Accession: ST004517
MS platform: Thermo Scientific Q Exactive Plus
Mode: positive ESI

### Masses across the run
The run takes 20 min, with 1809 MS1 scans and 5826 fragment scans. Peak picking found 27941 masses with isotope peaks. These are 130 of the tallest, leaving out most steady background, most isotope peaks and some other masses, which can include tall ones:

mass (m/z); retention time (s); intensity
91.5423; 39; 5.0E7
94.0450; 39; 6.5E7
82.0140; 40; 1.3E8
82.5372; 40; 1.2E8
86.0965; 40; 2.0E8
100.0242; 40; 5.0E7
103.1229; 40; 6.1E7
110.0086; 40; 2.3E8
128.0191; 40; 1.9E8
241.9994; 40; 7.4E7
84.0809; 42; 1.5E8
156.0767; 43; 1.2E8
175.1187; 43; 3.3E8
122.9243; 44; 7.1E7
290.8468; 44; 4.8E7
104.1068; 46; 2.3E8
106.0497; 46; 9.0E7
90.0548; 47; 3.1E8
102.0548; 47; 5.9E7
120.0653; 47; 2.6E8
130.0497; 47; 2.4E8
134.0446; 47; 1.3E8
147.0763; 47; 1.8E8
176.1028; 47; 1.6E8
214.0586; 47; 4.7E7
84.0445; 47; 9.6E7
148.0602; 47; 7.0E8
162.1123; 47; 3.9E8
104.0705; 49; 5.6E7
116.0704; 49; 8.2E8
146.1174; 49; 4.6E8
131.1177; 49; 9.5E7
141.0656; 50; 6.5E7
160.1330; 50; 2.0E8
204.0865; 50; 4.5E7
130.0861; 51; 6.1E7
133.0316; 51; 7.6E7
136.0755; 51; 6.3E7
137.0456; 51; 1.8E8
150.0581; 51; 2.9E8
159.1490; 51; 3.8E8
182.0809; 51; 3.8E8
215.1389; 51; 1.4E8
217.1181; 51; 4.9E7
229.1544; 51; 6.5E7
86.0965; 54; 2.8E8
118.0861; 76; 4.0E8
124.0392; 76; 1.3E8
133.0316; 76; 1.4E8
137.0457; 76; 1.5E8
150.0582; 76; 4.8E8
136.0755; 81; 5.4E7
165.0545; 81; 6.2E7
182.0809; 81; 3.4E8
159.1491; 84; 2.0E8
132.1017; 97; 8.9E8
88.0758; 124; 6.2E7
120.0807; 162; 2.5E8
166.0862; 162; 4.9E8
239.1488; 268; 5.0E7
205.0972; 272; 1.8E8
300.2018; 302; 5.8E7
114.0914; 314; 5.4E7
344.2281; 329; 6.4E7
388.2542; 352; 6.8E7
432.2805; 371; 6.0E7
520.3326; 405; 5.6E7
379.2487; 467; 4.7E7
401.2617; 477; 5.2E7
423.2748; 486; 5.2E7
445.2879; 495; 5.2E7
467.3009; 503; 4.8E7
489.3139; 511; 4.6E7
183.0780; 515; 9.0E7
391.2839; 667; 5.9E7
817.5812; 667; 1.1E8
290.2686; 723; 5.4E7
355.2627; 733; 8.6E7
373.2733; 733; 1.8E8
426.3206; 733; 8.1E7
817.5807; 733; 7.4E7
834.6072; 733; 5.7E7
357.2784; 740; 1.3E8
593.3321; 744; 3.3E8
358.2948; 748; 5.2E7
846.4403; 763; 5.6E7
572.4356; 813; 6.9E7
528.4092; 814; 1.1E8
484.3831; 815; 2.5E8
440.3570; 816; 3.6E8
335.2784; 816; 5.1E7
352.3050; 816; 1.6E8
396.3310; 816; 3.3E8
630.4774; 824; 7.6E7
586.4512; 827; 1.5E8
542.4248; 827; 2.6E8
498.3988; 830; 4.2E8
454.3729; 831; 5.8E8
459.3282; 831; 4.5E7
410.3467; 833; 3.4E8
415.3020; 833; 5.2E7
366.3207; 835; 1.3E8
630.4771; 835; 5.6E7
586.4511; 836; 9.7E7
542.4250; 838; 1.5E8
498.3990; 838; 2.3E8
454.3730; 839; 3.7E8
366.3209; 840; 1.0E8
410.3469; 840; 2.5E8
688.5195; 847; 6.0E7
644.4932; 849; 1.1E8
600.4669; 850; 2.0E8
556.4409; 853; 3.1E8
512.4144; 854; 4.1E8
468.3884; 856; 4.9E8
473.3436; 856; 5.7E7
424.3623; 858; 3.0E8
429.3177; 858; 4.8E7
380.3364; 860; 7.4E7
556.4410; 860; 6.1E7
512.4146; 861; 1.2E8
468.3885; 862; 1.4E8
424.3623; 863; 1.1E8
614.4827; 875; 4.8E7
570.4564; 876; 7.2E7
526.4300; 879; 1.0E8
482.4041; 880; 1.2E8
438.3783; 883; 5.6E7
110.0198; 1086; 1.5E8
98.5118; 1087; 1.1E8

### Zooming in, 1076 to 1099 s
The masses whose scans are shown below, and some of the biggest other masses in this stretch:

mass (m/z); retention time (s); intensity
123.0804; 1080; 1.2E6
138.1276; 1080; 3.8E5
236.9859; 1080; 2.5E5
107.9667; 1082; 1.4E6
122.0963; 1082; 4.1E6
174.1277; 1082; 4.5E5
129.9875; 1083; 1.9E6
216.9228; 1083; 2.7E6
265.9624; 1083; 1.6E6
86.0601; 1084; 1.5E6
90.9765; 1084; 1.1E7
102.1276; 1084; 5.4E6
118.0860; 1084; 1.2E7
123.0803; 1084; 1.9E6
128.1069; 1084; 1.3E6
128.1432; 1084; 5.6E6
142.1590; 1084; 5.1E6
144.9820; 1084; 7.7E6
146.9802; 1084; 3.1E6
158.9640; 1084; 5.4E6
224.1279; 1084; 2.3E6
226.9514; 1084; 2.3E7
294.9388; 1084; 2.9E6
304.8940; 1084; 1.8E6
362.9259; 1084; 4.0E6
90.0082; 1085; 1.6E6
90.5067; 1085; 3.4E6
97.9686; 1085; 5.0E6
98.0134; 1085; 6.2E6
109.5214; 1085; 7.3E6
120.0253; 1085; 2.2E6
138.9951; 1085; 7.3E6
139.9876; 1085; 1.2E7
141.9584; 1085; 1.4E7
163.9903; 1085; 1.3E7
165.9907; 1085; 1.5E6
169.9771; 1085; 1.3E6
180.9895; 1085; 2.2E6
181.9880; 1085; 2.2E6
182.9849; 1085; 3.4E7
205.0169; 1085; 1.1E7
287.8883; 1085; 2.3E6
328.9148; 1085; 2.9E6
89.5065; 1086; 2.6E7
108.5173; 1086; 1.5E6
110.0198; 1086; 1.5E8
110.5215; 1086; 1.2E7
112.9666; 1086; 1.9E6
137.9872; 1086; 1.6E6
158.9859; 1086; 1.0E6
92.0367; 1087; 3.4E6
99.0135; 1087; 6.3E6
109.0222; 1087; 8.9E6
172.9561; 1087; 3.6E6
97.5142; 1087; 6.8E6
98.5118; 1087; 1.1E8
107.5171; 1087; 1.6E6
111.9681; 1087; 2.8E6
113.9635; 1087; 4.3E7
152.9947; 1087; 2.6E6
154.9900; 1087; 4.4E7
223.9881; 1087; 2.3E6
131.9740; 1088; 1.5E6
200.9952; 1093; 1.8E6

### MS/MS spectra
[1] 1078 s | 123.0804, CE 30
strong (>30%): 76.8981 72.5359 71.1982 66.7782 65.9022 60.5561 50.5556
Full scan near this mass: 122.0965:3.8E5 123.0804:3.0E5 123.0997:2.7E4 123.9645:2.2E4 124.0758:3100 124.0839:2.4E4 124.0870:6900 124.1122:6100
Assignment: Best ion formula, uncertain: C8H11O+. This scan alone may not settle the call. Some main peaks are unassigned, so the spectrum may be mixed.

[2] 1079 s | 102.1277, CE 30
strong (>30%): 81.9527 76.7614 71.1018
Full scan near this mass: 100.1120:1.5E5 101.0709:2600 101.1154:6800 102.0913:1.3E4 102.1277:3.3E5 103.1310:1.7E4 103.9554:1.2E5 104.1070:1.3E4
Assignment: Best ion formula, uncertain: C6H16N+. This scan alone may not settle the call. Some main peaks are unassigned, so the spectrum may be mixed.

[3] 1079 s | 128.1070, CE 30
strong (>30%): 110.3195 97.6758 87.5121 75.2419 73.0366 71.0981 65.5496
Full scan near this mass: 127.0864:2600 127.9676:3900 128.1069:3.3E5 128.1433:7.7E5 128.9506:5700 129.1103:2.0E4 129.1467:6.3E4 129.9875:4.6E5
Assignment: Ion formula C7H14NO+; adduct and structure open. This scan alone may not settle the call. Some main peaks are unassigned, so the spectrum may be mixed. The spectrum may be mixed.

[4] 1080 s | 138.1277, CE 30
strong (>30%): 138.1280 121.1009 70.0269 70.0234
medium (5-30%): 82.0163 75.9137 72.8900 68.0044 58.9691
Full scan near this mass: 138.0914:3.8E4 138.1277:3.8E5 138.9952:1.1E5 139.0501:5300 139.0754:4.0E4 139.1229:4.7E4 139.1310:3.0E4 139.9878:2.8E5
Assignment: Best ion formula, uncertain: C9H16N+. Some main peaks are unassigned, so the spectrum may be mixed.

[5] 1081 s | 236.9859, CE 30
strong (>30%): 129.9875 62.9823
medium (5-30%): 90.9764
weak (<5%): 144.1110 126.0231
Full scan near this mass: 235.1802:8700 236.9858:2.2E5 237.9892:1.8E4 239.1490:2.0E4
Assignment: Reads as inorganic or metal-containing ion.

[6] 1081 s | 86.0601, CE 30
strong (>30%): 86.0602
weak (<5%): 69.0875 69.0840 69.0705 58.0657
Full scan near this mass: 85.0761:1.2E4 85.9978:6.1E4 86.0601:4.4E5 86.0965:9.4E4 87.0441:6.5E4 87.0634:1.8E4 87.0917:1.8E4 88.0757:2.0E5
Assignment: Ion formula C4H8NO+; adduct and structure open. This scan alone may not settle the call.

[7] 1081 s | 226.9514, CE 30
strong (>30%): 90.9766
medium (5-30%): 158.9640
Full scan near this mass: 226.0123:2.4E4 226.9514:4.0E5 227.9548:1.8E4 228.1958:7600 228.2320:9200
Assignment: Reads as salt cluster ion.

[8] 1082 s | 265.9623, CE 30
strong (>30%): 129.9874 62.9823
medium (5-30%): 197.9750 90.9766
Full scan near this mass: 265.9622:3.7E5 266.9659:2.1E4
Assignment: Reads as inorganic or metal-containing ion.

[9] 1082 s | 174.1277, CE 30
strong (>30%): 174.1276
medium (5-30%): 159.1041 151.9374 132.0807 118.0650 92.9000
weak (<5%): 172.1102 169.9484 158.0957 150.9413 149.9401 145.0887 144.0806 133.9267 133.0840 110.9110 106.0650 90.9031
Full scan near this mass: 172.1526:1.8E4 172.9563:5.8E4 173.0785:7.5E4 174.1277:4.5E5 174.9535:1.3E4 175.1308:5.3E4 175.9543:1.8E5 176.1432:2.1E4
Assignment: Tentatively 2,2,4-Trimethyl-1,2-dihydroquinoline, CC1=CC(C)(C)Nc2ccccc21 or a related isomer (C12H15N, [M+H]+). Likely class: Quinolines and derivatives.
Peak assignments:
  106.0650: C7H8N+ loss of C5H8
  118.0650: C8H8N+ loss of C4H8
  132.0807: C9H10N+ loss of C3H6
  144.0806: C10H10N+ loss of C2H6
  145.0887: C10H11N+•
  158.0957: C11H12N+ loss of CH4
  159.1041: C11H13N+•
  174.1276: precursor
Structure candidates for C12H15N [M+H]+, most likely first:
  2,2,4-Trimethyl-1,2-dihydroquinoline, CC1=CC(C)(C)Nc2ccccc21 0.44
  not listed 0.56

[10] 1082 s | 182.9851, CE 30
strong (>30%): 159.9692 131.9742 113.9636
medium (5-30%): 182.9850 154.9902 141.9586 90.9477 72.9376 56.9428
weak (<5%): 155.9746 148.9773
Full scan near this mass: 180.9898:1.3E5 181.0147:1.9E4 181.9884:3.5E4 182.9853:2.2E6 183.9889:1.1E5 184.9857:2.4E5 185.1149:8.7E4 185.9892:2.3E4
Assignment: Reads as inorganic or metal-containing ion.

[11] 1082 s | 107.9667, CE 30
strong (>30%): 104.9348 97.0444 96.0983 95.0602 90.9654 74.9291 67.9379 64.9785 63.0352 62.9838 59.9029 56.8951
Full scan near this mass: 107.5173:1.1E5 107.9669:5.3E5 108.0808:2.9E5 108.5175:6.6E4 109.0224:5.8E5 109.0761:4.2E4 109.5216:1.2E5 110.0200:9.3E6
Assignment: Reads as inorganic or metal-containing ion.

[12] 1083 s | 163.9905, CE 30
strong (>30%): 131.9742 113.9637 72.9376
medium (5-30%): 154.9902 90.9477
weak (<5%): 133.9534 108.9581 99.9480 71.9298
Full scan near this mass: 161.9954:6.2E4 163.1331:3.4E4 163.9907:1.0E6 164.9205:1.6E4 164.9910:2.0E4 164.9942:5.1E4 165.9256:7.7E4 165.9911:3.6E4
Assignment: Reads as inorganic or metal-containing ion.

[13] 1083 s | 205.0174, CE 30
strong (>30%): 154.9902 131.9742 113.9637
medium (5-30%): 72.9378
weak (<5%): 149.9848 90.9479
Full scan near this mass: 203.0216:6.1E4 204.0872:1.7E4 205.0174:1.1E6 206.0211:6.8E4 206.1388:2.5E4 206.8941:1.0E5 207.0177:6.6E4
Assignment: Reads as inorganic or metal-containing ion.

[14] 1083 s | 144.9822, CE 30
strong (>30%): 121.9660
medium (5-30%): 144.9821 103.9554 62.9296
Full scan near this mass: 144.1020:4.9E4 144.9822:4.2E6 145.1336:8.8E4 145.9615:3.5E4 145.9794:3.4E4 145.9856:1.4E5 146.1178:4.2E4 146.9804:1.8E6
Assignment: Reads as inorganic or metal-containing ion.

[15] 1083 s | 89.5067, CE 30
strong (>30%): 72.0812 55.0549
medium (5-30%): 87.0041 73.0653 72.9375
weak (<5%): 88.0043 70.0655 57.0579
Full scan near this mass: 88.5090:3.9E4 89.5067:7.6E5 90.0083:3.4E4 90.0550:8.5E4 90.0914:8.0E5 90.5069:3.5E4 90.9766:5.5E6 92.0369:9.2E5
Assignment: No formula scored well. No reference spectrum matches. The spectrum may be mixed.

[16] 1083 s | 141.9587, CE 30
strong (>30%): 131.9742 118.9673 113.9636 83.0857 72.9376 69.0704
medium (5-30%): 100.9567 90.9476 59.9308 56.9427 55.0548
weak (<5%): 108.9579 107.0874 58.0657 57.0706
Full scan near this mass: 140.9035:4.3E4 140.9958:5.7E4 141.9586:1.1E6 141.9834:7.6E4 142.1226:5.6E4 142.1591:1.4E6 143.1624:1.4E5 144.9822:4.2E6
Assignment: Reads as inorganic or metal-containing ion. The spectrum may be mixed.

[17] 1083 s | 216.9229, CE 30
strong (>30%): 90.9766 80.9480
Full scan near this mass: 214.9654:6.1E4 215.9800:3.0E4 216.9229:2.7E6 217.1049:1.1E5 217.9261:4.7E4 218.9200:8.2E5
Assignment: Reads as salt cluster ion (C2H2O4ClNa4+).

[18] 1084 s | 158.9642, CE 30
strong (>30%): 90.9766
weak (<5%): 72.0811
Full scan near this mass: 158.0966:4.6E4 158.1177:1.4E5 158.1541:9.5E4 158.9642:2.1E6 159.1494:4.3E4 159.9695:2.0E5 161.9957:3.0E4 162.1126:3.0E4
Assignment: Reads as salt cluster ion.

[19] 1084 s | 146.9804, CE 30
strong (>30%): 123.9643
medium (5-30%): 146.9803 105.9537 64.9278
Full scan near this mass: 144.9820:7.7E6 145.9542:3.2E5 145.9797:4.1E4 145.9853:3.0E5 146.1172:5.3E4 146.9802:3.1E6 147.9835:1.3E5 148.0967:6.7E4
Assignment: Reads as magnesium adduct ion (MgC2H4N2O2Cl+).

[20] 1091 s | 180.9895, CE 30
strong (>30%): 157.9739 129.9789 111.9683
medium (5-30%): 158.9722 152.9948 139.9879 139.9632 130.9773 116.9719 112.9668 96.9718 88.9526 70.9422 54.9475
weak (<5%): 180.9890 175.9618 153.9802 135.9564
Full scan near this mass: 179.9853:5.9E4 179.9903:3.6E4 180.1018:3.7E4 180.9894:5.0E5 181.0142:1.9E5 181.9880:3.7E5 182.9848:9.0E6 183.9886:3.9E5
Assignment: Reads as inorganic or metal-containing ion.

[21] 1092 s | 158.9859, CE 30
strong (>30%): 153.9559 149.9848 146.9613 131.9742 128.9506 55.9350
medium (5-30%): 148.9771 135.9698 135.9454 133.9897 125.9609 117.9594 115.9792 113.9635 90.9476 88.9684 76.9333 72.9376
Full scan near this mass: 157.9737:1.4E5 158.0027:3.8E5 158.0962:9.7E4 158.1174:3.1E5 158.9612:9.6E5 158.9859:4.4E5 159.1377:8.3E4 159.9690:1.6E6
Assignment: Reads as inorganic or metal-containing ion. The spectrum may be mixed.

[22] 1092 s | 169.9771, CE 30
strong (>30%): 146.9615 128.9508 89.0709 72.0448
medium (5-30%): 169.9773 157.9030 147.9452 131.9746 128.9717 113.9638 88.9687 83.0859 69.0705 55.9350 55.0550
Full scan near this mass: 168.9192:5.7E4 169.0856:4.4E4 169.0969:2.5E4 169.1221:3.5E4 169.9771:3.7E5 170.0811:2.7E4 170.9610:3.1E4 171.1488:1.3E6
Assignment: Reads as inorganic or metal-containing ion. This scan alone may not settle the call.

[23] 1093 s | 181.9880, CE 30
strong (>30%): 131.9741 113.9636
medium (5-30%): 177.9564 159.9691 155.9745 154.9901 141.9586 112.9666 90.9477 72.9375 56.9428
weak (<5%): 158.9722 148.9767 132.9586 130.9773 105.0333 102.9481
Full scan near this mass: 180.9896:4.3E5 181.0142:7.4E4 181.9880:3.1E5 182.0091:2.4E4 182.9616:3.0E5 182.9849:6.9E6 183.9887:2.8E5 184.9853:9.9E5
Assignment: Reads as inorganic or metal-containing ion.

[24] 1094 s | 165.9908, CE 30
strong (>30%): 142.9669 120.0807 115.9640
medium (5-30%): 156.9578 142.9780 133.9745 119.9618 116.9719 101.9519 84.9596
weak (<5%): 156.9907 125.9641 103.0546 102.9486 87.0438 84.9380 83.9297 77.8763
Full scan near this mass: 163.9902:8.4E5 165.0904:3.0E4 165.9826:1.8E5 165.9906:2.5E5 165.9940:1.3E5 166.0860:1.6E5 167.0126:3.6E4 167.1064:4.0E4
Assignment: Reads as inorganic or metal-containing ion. The spectrum may be mixed.

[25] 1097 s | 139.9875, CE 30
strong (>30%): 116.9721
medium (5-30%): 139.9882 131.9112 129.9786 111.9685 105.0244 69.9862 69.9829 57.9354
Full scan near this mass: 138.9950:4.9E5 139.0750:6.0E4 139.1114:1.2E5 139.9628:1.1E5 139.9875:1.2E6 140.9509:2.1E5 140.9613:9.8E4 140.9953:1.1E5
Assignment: Reads as inorganic or metal-containing ion.

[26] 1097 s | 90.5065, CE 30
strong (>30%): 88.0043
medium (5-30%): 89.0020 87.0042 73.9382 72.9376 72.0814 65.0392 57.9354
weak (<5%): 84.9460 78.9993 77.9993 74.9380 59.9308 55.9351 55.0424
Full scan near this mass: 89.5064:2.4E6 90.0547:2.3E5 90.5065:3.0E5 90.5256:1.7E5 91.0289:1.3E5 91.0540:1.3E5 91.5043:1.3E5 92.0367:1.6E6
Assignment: No formula scored well. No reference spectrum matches. The spectrum may be mixed.

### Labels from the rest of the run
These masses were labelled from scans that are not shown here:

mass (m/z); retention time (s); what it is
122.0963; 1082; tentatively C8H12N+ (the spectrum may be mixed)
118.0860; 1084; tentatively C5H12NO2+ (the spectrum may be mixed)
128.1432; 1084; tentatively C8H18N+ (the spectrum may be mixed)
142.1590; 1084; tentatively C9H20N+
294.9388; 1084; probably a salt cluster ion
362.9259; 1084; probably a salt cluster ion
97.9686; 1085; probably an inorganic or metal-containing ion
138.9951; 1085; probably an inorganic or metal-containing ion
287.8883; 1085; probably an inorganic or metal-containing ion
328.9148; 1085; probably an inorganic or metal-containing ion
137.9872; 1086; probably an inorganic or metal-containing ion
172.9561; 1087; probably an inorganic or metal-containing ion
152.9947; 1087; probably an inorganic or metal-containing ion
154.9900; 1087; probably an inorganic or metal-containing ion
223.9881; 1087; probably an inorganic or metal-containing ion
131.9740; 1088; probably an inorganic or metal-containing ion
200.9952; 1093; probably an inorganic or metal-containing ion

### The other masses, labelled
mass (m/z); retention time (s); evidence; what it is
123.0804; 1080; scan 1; tentatively C8H11O+ (the spectrum may be mixed)
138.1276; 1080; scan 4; tentatively C9H16N+ (the spectrum may be mixed)
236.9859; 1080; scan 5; probably an inorganic or metal-containing ion
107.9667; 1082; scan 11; probably an inorganic or metal-containing ion
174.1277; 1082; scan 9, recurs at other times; tentatively 2,2,4-Trimethyl-1,2-dihydroquinoline or an isomer, C12H15N [M+H]+, usually a lab contaminant (perhaps background, or a peak's tail)
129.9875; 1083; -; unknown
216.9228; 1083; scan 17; probably a salt cluster ion
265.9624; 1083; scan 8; probably an inorganic or metal-containing ion
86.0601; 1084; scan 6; probably C4H8NO+
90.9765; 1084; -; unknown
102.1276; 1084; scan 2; tentatively C6H16N+ (the spectrum may be mixed)
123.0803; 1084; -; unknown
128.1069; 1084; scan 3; probably C7H14NO+ (the spectrum may be mixed)
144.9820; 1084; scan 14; probably an inorganic or metal-containing ion
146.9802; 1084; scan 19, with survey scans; probably an isotope peak of 144.9820
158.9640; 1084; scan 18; probably a salt cluster ion
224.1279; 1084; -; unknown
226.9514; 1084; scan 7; probably a salt cluster ion
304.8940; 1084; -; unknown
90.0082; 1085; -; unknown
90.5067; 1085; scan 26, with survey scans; probably an isotope peak of 89.5065
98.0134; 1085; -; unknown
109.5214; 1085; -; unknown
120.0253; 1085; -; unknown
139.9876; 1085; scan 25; probably an inorganic or metal-containing ion
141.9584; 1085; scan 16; probably an inorganic or metal-containing ion
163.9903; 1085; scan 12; probably an inorganic or metal-containing ion
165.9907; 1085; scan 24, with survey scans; probably an isotope peak of 163.9903
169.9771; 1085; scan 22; probably an inorganic or metal-containing ion
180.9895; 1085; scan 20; probably an inorganic or metal-containing ion
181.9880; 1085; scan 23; probably an inorganic or metal-containing ion
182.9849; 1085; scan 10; probably an inorganic or metal-containing ion
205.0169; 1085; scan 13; probably an inorganic or metal-containing ion
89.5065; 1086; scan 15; unknown
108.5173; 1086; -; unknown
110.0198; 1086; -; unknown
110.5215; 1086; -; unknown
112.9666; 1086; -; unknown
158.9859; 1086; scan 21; probably an inorganic or metal-containing ion
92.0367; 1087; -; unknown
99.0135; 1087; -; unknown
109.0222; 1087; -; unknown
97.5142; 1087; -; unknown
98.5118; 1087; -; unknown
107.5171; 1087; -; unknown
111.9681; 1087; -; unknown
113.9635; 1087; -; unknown